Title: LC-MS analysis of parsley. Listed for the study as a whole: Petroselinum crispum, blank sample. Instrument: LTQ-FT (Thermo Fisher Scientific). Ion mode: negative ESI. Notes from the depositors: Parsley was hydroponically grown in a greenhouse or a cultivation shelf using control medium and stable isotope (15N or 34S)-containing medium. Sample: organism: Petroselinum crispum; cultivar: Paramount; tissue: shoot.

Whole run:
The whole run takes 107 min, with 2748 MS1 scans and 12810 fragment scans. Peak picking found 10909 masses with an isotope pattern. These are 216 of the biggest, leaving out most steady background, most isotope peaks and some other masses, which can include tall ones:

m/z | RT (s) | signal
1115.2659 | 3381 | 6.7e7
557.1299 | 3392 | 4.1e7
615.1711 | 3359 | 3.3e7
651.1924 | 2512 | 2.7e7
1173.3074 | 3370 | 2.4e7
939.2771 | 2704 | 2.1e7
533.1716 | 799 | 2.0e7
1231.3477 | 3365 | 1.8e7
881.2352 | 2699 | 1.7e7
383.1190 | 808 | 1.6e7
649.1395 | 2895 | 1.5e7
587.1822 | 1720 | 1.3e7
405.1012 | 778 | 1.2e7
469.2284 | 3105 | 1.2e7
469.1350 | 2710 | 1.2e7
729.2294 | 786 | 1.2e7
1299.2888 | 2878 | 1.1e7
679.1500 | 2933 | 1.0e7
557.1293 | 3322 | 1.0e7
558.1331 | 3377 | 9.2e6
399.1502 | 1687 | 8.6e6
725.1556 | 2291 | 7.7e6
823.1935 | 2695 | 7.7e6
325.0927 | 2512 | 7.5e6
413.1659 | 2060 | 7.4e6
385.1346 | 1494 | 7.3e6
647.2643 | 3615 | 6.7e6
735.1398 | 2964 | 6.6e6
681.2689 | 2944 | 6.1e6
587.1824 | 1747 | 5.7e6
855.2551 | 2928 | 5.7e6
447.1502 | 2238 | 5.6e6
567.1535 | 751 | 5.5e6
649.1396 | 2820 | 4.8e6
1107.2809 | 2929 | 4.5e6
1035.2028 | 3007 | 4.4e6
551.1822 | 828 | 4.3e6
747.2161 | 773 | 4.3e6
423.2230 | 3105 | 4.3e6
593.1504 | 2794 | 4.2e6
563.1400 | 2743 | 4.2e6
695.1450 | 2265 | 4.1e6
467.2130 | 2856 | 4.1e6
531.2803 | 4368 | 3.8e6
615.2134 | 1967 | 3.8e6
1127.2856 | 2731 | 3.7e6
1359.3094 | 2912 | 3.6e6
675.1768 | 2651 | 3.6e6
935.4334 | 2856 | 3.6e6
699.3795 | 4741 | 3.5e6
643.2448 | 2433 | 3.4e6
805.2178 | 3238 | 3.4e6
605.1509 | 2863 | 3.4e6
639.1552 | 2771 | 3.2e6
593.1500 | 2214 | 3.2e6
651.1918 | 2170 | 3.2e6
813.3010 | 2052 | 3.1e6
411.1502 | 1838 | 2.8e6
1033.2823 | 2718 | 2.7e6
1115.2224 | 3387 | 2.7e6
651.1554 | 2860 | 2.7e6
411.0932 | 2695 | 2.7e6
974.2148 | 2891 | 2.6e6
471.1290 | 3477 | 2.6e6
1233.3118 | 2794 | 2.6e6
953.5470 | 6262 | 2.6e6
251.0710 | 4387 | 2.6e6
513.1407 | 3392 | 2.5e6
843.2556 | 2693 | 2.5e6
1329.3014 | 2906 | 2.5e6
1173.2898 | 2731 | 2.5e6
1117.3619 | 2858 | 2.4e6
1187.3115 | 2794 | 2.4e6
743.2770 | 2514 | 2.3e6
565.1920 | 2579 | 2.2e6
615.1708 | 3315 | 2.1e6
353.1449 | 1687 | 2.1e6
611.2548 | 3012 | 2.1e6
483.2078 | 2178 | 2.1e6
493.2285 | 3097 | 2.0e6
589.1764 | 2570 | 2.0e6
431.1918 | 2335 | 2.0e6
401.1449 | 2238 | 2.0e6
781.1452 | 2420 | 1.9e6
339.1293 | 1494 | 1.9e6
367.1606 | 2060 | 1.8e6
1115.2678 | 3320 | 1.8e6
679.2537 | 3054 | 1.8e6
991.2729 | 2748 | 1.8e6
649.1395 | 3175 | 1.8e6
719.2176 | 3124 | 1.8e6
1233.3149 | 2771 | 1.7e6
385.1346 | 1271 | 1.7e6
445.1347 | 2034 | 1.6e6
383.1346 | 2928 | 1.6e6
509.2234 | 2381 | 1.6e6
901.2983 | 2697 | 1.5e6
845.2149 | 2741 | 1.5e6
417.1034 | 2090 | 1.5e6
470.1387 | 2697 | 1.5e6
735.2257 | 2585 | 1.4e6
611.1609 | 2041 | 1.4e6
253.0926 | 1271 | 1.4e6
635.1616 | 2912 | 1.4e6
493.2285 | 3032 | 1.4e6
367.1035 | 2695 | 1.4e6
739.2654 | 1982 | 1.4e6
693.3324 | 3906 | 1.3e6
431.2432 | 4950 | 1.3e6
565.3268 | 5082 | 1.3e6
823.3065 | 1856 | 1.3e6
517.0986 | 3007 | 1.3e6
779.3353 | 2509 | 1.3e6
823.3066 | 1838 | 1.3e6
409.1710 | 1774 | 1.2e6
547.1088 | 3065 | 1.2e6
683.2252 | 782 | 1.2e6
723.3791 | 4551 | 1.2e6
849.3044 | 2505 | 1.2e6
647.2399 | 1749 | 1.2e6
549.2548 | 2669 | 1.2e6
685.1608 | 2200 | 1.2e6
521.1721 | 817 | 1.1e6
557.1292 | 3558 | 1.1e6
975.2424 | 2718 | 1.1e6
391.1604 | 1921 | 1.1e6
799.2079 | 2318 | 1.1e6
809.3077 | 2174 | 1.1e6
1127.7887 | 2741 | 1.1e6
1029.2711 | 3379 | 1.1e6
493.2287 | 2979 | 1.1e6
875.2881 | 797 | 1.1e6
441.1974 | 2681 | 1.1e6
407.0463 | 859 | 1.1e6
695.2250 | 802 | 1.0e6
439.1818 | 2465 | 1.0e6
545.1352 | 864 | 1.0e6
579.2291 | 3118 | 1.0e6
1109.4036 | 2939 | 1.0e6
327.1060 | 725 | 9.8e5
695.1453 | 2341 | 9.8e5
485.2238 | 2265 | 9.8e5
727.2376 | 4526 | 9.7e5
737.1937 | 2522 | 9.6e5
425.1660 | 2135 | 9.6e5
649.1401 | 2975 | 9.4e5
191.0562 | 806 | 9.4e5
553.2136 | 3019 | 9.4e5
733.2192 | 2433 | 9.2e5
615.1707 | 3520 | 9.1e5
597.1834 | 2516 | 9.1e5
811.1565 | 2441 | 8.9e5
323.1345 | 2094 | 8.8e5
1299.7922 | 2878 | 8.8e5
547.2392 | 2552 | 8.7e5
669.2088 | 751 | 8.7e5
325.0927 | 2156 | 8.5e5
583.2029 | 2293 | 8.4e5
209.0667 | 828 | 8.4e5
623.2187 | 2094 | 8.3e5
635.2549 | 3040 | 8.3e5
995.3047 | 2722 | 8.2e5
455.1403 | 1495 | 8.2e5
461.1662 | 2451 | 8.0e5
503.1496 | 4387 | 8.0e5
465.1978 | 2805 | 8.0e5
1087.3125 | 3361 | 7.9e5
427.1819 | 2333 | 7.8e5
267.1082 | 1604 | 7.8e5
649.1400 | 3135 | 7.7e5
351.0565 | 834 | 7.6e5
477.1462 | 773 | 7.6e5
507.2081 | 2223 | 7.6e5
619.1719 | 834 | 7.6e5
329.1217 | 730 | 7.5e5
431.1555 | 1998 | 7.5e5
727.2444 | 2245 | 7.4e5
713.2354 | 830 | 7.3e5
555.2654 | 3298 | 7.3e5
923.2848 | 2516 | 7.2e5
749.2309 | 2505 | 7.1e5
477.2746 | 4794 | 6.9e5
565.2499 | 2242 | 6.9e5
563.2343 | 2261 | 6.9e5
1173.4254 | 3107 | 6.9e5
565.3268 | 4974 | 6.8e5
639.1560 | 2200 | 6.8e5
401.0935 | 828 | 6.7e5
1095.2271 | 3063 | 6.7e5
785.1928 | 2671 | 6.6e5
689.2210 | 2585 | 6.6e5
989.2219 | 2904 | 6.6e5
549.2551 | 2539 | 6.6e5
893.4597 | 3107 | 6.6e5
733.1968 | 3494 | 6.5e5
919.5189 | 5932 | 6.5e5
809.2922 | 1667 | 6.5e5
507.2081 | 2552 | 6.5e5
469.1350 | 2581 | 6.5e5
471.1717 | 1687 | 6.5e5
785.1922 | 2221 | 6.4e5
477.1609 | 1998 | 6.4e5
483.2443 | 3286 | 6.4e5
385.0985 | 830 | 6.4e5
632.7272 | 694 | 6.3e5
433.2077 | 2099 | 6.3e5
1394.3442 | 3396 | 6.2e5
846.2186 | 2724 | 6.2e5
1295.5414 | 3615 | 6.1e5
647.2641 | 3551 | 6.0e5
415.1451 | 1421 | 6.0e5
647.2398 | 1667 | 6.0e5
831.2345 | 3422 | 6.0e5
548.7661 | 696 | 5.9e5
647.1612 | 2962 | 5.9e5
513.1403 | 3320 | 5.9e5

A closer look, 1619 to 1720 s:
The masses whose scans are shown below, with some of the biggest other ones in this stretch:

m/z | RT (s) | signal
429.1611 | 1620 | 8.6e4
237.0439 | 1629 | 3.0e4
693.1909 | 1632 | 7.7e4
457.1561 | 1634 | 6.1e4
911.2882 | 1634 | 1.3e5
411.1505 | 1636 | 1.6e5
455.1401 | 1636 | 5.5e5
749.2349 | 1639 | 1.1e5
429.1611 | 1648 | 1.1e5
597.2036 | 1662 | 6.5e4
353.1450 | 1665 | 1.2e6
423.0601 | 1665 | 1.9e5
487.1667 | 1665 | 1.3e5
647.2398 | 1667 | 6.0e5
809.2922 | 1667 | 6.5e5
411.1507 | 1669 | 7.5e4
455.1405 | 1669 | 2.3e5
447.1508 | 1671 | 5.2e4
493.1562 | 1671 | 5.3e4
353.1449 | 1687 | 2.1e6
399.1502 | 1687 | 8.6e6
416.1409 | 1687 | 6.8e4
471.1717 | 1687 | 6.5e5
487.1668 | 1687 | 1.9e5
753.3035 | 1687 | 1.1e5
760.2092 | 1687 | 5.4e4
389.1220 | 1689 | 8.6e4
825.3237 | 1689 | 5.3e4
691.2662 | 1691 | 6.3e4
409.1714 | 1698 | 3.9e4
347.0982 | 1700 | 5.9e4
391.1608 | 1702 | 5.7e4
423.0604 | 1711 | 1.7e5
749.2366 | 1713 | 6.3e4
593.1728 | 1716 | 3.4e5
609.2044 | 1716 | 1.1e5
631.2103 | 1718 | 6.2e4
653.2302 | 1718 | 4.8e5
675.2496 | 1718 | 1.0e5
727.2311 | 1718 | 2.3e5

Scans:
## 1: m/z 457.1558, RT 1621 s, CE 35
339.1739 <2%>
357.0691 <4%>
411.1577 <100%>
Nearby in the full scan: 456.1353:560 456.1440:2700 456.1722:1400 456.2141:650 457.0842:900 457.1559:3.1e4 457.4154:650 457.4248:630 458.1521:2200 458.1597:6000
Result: Best ion formula, uncertain: C17H29O14-. Some main peaks are unassigned, so the spectrum may be mixed.

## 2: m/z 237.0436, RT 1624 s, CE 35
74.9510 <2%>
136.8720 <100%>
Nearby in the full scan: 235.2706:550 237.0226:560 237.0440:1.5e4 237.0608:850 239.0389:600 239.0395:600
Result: Likely inorganic or metal-containing ion. Estimated probability 0.65.

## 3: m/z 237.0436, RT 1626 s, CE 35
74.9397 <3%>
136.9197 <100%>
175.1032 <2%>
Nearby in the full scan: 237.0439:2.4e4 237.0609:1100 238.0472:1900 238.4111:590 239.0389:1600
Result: Likely inorganic or metal-containing ion. Estimated probability 0.65.

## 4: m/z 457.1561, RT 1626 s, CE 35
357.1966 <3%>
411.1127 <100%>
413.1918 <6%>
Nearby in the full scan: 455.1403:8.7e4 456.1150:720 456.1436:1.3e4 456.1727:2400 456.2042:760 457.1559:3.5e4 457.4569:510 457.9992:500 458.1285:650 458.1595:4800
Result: Best ion formula, uncertain: C17H29O14-. This scan alone may not settle the call. Estimated probability 0.79.
Fragment ions: 411.1127 C15H23O13- (loss of C2H6O)

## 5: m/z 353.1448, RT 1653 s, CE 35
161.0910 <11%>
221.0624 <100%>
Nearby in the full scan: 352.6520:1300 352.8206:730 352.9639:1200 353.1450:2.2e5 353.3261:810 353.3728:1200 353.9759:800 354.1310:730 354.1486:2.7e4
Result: Best ion formula, uncertain: C14H25O10-. Some main peaks are unassigned, so the spectrum may be mixed.

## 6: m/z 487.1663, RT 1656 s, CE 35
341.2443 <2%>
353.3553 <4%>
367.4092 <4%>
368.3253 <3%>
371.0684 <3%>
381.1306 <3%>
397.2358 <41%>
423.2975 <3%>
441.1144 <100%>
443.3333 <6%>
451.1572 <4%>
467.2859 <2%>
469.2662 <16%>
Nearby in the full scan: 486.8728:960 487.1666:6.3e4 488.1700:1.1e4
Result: Best ion formula, uncertain: C18H31O15-. This ion alone may not settle the call. Some main peaks are unassigned, so the spectrum may be mixed.

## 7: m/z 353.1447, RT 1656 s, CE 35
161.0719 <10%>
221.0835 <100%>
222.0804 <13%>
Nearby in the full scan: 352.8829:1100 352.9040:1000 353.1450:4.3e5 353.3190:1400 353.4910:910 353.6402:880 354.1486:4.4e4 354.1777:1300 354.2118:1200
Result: Ranked ion formulas (unconfirmed): C19H21N4OS- 0.23. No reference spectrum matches.

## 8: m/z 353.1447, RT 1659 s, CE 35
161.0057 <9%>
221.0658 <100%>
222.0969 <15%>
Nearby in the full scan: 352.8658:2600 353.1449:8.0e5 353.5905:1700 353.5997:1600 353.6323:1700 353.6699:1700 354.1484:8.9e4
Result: Best ion formula, uncertain: C14H25O10-. Estimated probability 0.69.
Fragment ions: 221.0658 C8H13O7- (loss of C6H12O3)

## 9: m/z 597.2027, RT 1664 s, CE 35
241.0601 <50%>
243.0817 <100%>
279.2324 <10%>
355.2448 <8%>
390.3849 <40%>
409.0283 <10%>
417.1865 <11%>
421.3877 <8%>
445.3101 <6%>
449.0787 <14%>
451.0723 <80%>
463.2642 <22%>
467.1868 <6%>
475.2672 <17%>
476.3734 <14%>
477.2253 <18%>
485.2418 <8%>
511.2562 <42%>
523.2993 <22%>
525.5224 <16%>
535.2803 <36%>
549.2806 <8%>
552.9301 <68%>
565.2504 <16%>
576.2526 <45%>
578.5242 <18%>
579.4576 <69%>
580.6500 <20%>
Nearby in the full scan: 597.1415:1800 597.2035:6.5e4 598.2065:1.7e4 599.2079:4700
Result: Best ion formula, uncertain: C24H37O17-. Some main peaks are unassigned, so the spectrum may be mixed.

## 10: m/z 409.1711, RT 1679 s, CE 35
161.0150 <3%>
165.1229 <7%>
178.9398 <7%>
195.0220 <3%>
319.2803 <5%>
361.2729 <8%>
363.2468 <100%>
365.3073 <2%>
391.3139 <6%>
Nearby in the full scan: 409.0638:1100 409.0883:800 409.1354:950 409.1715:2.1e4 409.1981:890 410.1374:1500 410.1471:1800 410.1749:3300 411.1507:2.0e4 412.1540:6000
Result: Composition C17H29O11-; not identified further. This scan alone may not settle the call. Some main peaks are unassigned, so the spectrum may be mixed.

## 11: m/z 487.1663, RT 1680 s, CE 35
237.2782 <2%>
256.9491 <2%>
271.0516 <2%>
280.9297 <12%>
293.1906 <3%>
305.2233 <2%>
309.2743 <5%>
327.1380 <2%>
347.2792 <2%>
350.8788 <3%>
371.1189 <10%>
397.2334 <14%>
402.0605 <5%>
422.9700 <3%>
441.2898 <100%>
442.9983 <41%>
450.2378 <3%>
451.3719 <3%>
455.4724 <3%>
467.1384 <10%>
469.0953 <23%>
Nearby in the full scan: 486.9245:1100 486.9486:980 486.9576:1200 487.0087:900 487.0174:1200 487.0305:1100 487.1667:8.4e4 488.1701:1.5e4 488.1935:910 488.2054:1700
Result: Best ion formula, uncertain: C18H31O15-. Some main peaks are unassigned, so the spectrum may be mixed.

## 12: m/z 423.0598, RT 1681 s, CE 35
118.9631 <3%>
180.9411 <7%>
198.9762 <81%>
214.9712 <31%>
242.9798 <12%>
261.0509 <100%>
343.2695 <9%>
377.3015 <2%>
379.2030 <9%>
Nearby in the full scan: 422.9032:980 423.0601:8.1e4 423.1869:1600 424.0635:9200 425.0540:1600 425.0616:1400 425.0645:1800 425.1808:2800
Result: No confident formula. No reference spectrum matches.

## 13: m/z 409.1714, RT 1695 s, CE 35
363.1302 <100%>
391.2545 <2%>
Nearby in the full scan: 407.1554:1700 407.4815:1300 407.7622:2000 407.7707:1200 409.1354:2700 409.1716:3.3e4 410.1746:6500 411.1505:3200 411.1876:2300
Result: Best ion formula, uncertain: C17H29O11-. This scan alone may not settle the call. Estimated probability 0.89.
Fragment ions: 363.1302 C15H23O10- (loss of C2H6O)

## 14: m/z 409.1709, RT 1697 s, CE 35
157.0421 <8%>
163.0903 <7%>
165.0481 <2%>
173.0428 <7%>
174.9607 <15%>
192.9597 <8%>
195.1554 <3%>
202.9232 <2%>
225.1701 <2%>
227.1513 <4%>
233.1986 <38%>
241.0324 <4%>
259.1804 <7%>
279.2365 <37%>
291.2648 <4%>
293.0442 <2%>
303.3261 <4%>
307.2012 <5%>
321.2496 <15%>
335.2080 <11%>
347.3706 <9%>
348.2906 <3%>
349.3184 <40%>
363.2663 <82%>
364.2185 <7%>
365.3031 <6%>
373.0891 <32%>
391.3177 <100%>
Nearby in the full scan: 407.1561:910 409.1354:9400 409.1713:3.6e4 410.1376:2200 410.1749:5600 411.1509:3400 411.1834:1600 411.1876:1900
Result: Best ion formula, uncertain: C17H29O11-. This scan alone may not settle the call. Some main peaks are unassigned, so the spectrum may be mixed.

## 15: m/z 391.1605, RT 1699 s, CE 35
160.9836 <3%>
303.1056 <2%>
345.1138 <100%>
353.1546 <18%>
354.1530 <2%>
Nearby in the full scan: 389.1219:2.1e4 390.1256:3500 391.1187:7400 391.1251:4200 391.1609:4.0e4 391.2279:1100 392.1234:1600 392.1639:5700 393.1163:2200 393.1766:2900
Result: Best ion formula, uncertain: C17H27O10-. This scan alone may not settle the call. Some main peaks are unassigned, so the spectrum may be mixed.

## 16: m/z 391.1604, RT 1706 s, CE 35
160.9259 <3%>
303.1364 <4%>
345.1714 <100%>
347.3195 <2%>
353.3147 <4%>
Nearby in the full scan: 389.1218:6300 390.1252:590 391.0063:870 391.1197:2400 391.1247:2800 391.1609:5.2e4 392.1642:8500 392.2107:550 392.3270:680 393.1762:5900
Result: Best ion formula, uncertain: C17H27O10-. This scan alone may not settle the call. Some main peaks are unassigned, so the spectrum may be mixed.

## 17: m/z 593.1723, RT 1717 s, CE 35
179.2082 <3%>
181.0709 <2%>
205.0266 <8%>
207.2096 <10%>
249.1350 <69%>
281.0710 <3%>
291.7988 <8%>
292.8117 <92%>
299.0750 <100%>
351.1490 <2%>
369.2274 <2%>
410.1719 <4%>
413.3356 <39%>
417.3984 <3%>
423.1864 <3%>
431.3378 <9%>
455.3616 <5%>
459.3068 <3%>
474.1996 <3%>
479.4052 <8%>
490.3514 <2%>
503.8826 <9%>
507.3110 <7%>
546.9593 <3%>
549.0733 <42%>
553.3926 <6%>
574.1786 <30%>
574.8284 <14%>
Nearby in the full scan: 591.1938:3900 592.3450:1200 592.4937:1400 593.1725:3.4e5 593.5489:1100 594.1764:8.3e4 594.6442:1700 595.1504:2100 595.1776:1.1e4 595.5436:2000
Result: Best ion formula, uncertain: C24H33O17-. Some main peaks are unassigned, so the spectrum may be mixed.

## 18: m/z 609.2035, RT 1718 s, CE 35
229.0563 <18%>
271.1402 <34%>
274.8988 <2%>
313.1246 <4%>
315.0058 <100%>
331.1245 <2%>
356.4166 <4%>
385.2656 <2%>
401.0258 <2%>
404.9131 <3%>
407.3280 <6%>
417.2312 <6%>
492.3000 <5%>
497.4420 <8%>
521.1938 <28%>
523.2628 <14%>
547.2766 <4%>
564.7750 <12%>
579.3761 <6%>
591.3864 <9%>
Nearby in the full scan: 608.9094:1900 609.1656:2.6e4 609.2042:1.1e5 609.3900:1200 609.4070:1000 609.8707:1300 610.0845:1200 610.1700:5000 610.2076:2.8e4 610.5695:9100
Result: Best ion formula, uncertain: C25H37O17-. Estimated probability 0.58.
Fragment ions: 229.0563 C6H13O9- | 271.1402 C10H23O8-

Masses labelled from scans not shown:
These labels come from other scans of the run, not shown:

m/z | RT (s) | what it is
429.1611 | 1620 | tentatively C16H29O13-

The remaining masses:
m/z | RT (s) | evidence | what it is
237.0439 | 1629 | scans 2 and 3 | probably an inorganic or metal-containing ion
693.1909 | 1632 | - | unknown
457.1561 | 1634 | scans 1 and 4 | tentatively C17H29O14- (the spectrum may be mixed)
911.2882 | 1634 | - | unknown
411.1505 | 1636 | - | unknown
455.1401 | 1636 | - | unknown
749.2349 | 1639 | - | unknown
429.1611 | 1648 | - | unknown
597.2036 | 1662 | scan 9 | tentatively C24H37O17- (the spectrum may be mixed)
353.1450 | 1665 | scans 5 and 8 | tentatively C14H25O10- (the spectrum may be mixed)
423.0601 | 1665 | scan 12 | unknown
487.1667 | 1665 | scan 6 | tentatively C18H31O15- (the spectrum may be mixed)
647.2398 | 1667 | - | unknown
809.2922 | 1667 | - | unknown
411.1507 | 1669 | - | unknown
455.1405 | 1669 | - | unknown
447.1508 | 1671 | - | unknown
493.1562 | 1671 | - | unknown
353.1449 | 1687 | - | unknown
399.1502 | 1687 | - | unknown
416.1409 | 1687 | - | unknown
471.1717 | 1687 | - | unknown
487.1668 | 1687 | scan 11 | tentatively C18H31O15- (the spectrum may be mixed)
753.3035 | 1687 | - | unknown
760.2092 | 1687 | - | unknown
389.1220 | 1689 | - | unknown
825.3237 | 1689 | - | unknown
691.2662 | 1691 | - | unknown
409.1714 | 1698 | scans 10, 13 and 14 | probably C17H29O11- (the spectrum may be mixed)
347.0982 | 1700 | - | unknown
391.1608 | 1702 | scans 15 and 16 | tentatively C17H27O10- (the spectrum may be mixed)
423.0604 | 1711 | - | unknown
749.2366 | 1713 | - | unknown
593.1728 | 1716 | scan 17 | tentatively C24H33O17- (the spectrum may be mixed)
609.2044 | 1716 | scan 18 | tentatively C25H37O17-
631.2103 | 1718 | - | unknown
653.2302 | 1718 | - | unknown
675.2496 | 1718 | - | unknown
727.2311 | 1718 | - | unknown